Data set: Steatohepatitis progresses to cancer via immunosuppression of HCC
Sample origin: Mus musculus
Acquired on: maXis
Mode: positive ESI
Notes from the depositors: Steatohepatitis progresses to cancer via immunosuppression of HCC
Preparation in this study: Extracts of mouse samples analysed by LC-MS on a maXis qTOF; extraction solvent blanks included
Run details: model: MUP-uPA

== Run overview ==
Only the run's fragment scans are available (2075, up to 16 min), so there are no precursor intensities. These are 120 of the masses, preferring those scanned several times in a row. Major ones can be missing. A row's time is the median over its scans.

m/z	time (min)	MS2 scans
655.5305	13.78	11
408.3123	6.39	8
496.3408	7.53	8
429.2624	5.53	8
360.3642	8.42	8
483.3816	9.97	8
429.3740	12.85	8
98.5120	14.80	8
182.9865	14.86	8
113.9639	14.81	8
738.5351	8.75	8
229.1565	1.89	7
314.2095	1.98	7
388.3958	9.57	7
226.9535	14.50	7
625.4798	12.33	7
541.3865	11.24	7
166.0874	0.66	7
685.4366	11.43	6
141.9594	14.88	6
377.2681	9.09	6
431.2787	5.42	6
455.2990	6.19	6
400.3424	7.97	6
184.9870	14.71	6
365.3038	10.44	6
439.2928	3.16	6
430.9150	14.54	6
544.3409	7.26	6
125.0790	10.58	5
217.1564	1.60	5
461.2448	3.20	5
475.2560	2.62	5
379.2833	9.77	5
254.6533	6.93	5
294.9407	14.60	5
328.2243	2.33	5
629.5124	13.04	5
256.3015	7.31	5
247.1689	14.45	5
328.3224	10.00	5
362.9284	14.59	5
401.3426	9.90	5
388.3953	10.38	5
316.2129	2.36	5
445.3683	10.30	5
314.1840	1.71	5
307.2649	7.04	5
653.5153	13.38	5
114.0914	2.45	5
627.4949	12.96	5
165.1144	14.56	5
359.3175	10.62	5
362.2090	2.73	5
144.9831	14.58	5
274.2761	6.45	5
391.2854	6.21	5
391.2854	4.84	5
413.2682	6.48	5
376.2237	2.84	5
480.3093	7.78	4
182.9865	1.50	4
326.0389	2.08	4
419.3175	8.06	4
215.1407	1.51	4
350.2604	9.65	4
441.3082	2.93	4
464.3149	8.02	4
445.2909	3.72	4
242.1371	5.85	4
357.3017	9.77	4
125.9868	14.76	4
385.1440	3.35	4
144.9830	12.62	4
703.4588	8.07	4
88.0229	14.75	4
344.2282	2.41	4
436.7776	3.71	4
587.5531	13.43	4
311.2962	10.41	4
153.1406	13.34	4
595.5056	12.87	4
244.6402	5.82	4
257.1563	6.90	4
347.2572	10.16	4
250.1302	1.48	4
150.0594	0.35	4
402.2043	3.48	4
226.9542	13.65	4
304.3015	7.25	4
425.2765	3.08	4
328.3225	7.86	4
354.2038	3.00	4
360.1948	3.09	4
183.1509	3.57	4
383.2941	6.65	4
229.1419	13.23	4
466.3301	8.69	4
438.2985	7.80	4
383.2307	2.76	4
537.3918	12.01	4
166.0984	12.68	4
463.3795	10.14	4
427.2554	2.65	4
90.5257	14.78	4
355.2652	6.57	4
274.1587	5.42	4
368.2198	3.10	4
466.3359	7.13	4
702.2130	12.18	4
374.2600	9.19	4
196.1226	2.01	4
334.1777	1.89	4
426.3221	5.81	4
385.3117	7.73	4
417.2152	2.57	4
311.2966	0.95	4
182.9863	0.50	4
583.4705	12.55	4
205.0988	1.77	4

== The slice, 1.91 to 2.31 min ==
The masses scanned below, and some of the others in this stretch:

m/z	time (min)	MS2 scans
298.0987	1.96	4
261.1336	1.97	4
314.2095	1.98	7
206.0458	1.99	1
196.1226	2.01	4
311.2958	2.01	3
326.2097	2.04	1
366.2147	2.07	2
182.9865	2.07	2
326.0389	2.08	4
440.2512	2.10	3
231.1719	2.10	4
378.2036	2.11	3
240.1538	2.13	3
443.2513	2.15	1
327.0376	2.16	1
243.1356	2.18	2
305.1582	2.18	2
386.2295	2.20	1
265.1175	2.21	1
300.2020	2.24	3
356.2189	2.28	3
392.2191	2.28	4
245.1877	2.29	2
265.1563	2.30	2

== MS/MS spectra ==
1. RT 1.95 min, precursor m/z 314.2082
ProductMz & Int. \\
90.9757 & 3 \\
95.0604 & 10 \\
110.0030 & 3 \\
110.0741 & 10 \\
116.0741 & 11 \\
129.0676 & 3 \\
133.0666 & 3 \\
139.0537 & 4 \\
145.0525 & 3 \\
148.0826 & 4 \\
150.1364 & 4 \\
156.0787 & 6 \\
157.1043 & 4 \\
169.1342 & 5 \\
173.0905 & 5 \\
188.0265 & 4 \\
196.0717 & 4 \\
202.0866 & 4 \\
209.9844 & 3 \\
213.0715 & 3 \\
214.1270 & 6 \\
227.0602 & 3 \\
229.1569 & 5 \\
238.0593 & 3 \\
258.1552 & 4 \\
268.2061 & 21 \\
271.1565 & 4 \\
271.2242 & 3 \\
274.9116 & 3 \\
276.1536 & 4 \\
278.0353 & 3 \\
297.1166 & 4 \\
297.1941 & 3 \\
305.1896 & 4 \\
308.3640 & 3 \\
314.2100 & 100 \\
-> Best ion formula, uncertain: C15H28N3O4+. A better scan would help confirm this.

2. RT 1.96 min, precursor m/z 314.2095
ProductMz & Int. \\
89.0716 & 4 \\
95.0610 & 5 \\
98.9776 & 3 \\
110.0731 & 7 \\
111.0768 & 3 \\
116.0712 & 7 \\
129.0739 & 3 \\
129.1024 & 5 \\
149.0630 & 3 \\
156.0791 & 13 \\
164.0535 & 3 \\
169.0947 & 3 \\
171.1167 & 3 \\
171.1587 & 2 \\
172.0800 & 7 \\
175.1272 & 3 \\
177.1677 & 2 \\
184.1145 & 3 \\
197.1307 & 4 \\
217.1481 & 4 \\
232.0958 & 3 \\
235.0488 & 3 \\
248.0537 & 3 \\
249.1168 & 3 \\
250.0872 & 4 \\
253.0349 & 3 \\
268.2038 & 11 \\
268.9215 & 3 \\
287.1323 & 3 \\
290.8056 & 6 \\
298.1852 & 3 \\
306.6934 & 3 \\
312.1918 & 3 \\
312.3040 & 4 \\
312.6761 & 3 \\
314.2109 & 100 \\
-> Mass differences fit CH2O2 to 268.2038. Low-mass fragments fit 171.1587 C8H19N4+, 116.0712 C5H10NO2+, 95.0610 C5H7N2+, 89.0716 C3H9N2O+. No confident formula. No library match.

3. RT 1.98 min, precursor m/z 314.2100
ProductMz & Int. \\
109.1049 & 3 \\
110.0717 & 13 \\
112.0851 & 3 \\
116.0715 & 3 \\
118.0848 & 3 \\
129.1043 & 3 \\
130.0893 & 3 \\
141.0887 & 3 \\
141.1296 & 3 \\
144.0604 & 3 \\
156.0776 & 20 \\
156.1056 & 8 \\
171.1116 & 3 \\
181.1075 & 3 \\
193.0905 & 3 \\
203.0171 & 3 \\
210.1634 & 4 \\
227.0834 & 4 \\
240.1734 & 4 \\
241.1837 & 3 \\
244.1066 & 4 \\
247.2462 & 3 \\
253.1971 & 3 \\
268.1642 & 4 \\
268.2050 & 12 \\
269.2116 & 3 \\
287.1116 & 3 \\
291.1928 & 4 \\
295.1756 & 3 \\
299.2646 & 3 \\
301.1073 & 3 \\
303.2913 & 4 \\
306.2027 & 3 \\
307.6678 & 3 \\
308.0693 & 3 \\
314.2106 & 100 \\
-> Best ion formula, uncertain: C15H28N3O4+. A better scan would help confirm this.

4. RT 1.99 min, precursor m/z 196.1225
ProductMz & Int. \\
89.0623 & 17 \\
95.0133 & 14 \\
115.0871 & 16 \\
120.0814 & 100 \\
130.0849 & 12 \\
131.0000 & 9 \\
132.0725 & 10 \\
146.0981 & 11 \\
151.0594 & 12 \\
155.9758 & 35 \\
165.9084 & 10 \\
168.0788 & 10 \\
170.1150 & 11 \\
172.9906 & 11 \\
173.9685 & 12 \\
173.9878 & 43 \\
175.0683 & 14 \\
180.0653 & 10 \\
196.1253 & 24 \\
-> No confident formula. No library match.

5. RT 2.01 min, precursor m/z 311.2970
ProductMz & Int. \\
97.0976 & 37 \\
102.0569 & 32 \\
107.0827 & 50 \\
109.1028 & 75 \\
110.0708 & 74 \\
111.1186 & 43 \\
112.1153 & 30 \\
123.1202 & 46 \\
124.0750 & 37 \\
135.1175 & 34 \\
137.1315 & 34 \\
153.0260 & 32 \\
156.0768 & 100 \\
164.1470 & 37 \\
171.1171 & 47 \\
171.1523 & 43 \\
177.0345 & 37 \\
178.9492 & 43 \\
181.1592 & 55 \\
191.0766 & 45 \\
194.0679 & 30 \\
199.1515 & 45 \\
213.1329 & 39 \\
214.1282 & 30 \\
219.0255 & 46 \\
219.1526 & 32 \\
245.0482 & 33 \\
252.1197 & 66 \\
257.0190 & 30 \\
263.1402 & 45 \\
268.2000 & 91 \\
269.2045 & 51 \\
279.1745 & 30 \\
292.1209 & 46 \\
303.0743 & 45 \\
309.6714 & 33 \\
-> Best ion formula, uncertain: C20H39O2+. A better scan would help confirm this. Some main peaks are unassigned, so the spectrum may be mixed.

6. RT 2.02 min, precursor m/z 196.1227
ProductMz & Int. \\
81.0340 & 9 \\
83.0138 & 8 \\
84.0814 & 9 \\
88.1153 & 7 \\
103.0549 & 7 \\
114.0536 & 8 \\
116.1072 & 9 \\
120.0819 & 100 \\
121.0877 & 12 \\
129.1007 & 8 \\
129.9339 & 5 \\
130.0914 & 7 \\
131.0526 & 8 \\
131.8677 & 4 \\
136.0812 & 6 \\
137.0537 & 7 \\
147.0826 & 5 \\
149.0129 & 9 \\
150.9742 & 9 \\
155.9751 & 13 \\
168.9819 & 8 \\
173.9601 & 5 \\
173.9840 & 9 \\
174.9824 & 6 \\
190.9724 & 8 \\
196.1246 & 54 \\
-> No confident formula. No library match.

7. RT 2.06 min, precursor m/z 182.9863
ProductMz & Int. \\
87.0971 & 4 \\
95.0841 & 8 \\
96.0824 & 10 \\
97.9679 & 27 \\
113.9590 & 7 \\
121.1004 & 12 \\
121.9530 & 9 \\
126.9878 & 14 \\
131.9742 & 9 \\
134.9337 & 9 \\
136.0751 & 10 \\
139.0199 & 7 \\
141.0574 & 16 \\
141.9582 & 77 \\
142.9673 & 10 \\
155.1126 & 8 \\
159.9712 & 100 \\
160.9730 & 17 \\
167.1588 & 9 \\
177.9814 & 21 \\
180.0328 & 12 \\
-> Reads as inorganic or metal-containing ion. Estimated probability 0.80.

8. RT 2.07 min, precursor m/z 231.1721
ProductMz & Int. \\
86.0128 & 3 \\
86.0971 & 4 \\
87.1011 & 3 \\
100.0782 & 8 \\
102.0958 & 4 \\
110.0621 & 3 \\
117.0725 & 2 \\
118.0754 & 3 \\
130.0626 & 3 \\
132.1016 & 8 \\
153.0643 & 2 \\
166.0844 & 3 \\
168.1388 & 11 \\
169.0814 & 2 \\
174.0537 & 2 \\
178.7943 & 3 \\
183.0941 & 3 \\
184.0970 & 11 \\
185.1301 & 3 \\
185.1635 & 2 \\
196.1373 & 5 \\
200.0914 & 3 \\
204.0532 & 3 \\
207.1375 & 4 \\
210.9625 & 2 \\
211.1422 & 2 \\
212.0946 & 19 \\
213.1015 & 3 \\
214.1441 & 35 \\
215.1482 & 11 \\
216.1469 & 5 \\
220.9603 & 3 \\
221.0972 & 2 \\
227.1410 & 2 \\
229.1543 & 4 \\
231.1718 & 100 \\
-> The ion is C11H23N2O3+. A better scan would help confirm this.

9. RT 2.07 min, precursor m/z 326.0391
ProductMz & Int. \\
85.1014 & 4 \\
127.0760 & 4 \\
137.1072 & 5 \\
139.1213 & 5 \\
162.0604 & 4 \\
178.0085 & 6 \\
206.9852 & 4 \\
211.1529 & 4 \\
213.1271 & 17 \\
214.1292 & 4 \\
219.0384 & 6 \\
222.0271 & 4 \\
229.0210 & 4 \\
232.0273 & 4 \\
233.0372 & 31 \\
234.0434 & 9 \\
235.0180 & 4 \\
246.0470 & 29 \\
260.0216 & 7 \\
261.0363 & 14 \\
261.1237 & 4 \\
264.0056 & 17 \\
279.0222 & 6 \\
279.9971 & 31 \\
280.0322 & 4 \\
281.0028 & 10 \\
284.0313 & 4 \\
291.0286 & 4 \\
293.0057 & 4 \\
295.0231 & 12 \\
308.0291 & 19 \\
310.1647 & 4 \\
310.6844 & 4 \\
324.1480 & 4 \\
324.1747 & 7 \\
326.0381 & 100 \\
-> Best ion formula, uncertain: C11H12N5O3S2+. A better scan would help confirm this.

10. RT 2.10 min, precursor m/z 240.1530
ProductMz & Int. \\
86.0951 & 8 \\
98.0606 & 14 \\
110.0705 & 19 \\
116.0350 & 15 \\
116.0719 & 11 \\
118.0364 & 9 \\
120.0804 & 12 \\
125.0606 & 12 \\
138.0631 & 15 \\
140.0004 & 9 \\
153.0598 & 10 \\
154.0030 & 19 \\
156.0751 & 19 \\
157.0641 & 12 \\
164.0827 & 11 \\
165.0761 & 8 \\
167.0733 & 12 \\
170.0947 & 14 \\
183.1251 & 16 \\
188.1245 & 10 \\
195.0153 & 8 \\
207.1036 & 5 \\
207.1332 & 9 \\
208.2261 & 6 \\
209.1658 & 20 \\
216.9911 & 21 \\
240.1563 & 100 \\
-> Low-mass fragments fit 86.0951 C5H12N+. Often a marker: 86.0951 (leucine or isoleucine immonium); isomers are possible. No confident formula. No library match.

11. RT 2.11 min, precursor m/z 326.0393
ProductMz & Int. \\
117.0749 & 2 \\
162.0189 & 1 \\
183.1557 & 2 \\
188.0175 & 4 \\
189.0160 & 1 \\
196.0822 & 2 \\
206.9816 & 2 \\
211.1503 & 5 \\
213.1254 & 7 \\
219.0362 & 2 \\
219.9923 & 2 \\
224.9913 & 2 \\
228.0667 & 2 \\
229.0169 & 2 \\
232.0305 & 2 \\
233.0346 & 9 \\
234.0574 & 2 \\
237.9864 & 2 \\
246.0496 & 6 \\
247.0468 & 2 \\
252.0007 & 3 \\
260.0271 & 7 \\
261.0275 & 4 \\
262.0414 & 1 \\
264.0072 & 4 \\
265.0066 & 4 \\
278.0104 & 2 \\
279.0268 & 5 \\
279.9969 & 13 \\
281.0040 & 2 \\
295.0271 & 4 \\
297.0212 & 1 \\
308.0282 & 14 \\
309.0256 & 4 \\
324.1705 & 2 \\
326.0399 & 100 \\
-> Likely Urothion, CSc1c(C(O)CO)sc2nc3nc(N)[nH]c(=O)c3nc12 (C11H11N5O3S2, [M+H]+). Estimated probability 0.72.
Possible structures for C11H11N5O3S2 [M+H]+ (probability):
- Urothion, CSc1c(C(O)CO)sc2nc3nc(N)[nH]c(=O)c3nc12 (0.72)
- other (0.28)
Fragment ions:
- 326.0399: precursor
- 308.0282: C11H10N5O2S2+
- 279.9969: C9H6N5O2S2+
- 260.0271: C7H10N5O2S2+
- 252.0007: C8H6N5OS2+
- 196.0822: C7H10N5O2+
- 189.0160: C6H9N2OS2+

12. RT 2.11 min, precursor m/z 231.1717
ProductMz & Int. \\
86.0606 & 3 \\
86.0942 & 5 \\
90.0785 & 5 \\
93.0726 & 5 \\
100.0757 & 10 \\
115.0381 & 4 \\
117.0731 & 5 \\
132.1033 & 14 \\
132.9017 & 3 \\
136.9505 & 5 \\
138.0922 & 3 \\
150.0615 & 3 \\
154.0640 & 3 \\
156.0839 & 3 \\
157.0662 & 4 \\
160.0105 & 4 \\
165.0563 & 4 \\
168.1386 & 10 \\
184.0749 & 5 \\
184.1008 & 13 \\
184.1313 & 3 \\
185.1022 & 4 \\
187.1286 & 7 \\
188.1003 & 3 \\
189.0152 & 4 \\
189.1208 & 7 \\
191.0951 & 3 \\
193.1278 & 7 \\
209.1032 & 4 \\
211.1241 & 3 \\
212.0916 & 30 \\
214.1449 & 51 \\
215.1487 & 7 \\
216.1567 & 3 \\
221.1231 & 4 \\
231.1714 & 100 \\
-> Ion C11H23N2O3+, likely [M+H]+ of C11H22N2O3; structure open. Estimated probability 0.90. Class: Carboxylic acids and derivatives. A better scan would help confirm this.
Possible structures for C11H22N2O3 [M+H]+ (probability):
- 2-(5-aminopentanoylamino)-4-methylpentanoic acid, CC(C)CC(NC(=O)CCCCN)C(=O)O (0.32)
- 2-(5-aminopentanoylamino)-3-methylpentanoic acid, CCC(C)C(NC(=O)CCCCN)C(=O)O (in silico) (0.03)
- other (0.65)
Fragment ions:
- 231.1714: precursor
- 214.1449: C11H20NO3+
- 184.1313: C10H18NO2+
- 168.1386: C10H18NO+
- 138.0922: C8H12NO+
- 132.1033: C6H14NO2+
- 115.0381: C5H7O3+
- 100.0757: C5H10NO+
- 86.0606: C4H8NO+

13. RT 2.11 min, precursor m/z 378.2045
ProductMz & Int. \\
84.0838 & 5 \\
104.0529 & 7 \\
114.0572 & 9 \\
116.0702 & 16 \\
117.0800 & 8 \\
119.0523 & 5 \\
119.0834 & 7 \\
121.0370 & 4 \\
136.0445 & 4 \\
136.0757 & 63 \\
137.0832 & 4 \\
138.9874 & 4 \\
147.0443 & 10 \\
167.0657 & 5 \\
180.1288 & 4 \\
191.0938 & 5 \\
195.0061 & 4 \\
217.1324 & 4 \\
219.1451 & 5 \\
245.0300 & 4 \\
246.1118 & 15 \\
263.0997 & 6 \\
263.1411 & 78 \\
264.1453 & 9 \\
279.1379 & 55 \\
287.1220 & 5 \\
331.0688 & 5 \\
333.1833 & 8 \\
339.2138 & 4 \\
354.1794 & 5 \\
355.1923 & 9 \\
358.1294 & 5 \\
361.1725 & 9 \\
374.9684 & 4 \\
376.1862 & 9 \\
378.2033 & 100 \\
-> Tentatively Val-Tyr-Pro, CC(C)C(N)C(=O)NC(Cc1ccc(O)cc1)C(=O)N1CCCC1C(=O)O or a related isomer (C19H27N3O5, [M+H]+). Estimated probability 0.52. Class: Carboxylic acids and derivatives.
Possible structures for C19H27N3O5 [M+H]+ (probability):
- Val-Tyr-Pro, CC(C)C(N)C(=O)NC(Cc1ccc(O)cc1)C(=O)N1CCCC1C(=O)O (0.13)
- NCCCCC(=O)NC(Cc1ccc(O)cc1)C(=O)N1CCCC1C(=O)O (in silico) (0.11)
- Tyr-Val-Pro, CC(C)C(NC(=O)C(N)Cc1ccc(O)cc1)C(=O)N1CCCC1C(=O)O (0.07)
- other (0.69)
Fragment ions:
- 378.2033: precursor
- 361.1725: C19H25N2O5+
- 333.1833: C18H25N2O4+
- 263.0997: C13H15N2O4+
- 246.1118: C14H16NO3+
- 217.1324: C13H17N2O+
- 167.0657: C4H11N2O5+
- 147.0443: C9H7O2+
- 136.0757: C8H10NO+
- 116.0702: C5H10NO2+

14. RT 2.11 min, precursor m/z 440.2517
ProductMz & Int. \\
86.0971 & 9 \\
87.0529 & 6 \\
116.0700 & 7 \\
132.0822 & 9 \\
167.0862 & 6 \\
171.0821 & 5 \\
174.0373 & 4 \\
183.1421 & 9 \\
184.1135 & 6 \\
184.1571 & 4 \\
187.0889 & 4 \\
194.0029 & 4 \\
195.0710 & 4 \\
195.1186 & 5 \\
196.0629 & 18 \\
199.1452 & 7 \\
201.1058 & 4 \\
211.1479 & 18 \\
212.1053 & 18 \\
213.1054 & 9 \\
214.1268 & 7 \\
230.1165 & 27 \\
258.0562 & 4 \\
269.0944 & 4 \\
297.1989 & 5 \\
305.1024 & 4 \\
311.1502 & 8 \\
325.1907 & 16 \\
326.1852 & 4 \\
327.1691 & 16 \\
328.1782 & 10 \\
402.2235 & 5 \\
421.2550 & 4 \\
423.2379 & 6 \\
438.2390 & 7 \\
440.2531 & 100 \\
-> Ion C20H34N5O6+, likely [M+H]+ of C20H33N5O6; structure open. A better scan would help confirm this. Estimated probability 0.79.
Fragment ions:
- 440.2531: precursor
- 230.1165: C14H16NO2+
- 211.1479: C16H19+
- 199.1452: C10H19N2O2+
- 195.1186: C15H15+
- 195.0710: C4H11N4O5+
- 184.1135: C13H14N+
- 171.0821: C12H11O+
- 167.0862: C13H11+
- 132.0822: C9H10N+
- 116.0700: C5H10NO2+
- 86.0971: C5H12N+

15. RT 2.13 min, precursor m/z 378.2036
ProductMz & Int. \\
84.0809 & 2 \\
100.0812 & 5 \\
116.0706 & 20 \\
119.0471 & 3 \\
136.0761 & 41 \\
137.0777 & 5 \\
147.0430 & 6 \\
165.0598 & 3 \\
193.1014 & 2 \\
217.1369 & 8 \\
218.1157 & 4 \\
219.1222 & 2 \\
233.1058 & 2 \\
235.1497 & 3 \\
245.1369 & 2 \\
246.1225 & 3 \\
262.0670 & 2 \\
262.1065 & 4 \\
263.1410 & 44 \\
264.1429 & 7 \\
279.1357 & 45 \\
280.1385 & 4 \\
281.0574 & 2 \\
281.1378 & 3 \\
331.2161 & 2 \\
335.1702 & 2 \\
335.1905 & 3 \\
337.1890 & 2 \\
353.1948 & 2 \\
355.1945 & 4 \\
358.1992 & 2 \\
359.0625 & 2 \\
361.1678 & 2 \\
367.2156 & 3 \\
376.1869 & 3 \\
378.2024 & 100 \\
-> Tentatively Val-Tyr-Pro, CC(C)C(N)C(=O)NC(Cc1ccc(O)cc1)C(=O)N1CCCC1C(=O)O or a related isomer (C19H27N3O5, [M+H]+). Estimated probability 0.52. Class: Carboxylic acids and derivatives.
Possible structures for C19H27N3O5 [M+H]+ (probability):
- Val-Tyr-Pro, CC(C)C(N)C(=O)NC(Cc1ccc(O)cc1)C(=O)N1CCCC1C(=O)O (0.13)
- NCCCCC(=O)NC(Cc1ccc(O)cc1)C(=O)N1CCCC1C(=O)O (in silico) (0.11)
- Tyr-Val-Pro, CC(C)C(NC(=O)C(N)Cc1ccc(O)cc1)C(=O)N1CCCC1C(=O)O (0.07)
- other (0.69)
Fragment ions:
- 378.2024: precursor
- 279.1357: C14H19N2O4+
- 262.1065: C14H16NO4+
- 246.1225: C13H16N3O2+
- 245.1369: C12H21O5+
- 235.1497: C18H19+
- 233.1058: C16H13N2+
- 219.1222: C10H19O5+
- 193.1014: C15H13+
- 147.0430: C9H7O2+
- 136.0761: C8H10NO+
- 116.0706: C5H10NO2+
- 84.0809: C5H10N+

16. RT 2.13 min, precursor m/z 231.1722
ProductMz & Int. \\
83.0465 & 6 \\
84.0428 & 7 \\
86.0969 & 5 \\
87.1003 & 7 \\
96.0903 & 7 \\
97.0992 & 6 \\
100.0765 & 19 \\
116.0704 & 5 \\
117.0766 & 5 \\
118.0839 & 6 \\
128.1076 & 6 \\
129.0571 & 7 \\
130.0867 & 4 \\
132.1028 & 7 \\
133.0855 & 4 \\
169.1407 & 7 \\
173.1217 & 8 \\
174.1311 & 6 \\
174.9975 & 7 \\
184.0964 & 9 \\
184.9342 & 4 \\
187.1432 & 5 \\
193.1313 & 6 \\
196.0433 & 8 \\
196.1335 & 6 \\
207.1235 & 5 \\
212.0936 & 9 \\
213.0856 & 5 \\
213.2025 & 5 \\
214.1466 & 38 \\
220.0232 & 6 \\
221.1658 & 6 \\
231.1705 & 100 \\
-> The ion is C11H23N2O3+. A better scan would help confirm this.

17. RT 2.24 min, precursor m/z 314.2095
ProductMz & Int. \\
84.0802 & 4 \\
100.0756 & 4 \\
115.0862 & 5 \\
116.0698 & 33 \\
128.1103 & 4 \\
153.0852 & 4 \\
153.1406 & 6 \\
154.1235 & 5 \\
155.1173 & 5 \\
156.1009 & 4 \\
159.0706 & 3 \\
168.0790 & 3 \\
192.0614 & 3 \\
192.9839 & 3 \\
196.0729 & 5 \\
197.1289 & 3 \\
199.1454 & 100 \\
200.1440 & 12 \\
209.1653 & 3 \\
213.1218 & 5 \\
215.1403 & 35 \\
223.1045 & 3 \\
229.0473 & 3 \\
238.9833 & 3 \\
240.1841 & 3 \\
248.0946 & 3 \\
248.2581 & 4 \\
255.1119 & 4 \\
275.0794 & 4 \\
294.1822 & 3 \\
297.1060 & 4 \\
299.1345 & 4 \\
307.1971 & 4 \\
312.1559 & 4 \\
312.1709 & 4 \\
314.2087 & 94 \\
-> Best ion formula, uncertain: C15H28N3O4+. A better scan would help confirm this. Estimated probability 0.67.
Fragment ions:
- 314.2087: precursor
- 215.1403: C10H19N2O3+
- 213.1218: C10H17N2O3+
- 200.1440: C14H18N+
- 199.1454: C10H19N2O2+
- 156.1009: C8H14NO2+
- 155.1173: C8H15N2O+
- 154.1235: C9H16NO+
- 116.0698: C5H10NO2+
- 115.0862: C5H11N2O+
- 100.0756: C5H10NO+

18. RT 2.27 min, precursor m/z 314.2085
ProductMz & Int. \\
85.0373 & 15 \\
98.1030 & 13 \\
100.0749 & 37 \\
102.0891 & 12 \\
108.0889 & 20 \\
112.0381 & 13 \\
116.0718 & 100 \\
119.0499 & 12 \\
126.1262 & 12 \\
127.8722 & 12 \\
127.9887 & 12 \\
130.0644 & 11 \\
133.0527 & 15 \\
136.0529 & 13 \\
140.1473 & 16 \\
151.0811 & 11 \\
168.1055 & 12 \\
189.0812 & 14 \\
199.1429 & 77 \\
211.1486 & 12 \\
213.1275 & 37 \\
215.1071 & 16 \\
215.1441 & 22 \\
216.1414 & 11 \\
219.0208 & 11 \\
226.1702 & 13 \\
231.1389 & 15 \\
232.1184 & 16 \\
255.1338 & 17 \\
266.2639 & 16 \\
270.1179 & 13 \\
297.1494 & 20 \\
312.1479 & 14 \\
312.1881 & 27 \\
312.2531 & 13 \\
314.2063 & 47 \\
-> Best ion formula, uncertain: C15H28N3O4+. A better scan would help confirm this.

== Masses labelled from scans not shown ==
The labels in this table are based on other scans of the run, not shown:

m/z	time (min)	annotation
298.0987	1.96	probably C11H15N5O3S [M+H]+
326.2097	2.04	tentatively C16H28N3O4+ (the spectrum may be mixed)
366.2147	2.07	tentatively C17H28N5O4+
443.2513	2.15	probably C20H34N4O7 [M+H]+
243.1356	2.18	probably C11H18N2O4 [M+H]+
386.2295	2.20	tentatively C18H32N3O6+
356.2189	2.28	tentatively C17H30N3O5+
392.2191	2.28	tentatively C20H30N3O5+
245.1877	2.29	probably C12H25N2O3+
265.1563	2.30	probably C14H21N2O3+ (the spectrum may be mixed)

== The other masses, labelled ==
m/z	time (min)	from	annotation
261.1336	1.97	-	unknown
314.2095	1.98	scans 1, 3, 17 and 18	tentatively C15H28N3O4+
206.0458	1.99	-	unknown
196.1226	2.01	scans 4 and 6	unknown
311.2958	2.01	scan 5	tentatively C20H39O2+ (the spectrum may be mixed)
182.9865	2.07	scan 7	probably an inorganic or metal-containing ion
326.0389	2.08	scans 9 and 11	likely Urothion, C11H11N5O3S2 [M+H]+
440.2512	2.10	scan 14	probably C20H33N5O6 [M+H]+
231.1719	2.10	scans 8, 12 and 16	probably C11H22N2O3 [M+H]+
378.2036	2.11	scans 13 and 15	tentatively Val-Tyr-Pro or an isomer, C19H27N3O5 [M+H]+
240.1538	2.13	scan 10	unknown
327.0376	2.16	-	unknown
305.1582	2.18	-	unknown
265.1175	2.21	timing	probably [M+Na]+ of the molecule that gives 243.1356 (C11H18N2O4)
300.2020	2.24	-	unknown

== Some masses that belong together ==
- At 2.18 min, 2 masses probably come from one molecule, C11H18N2O4: 243.1356 [M+H]+ and 265.1175 [M+Na]+.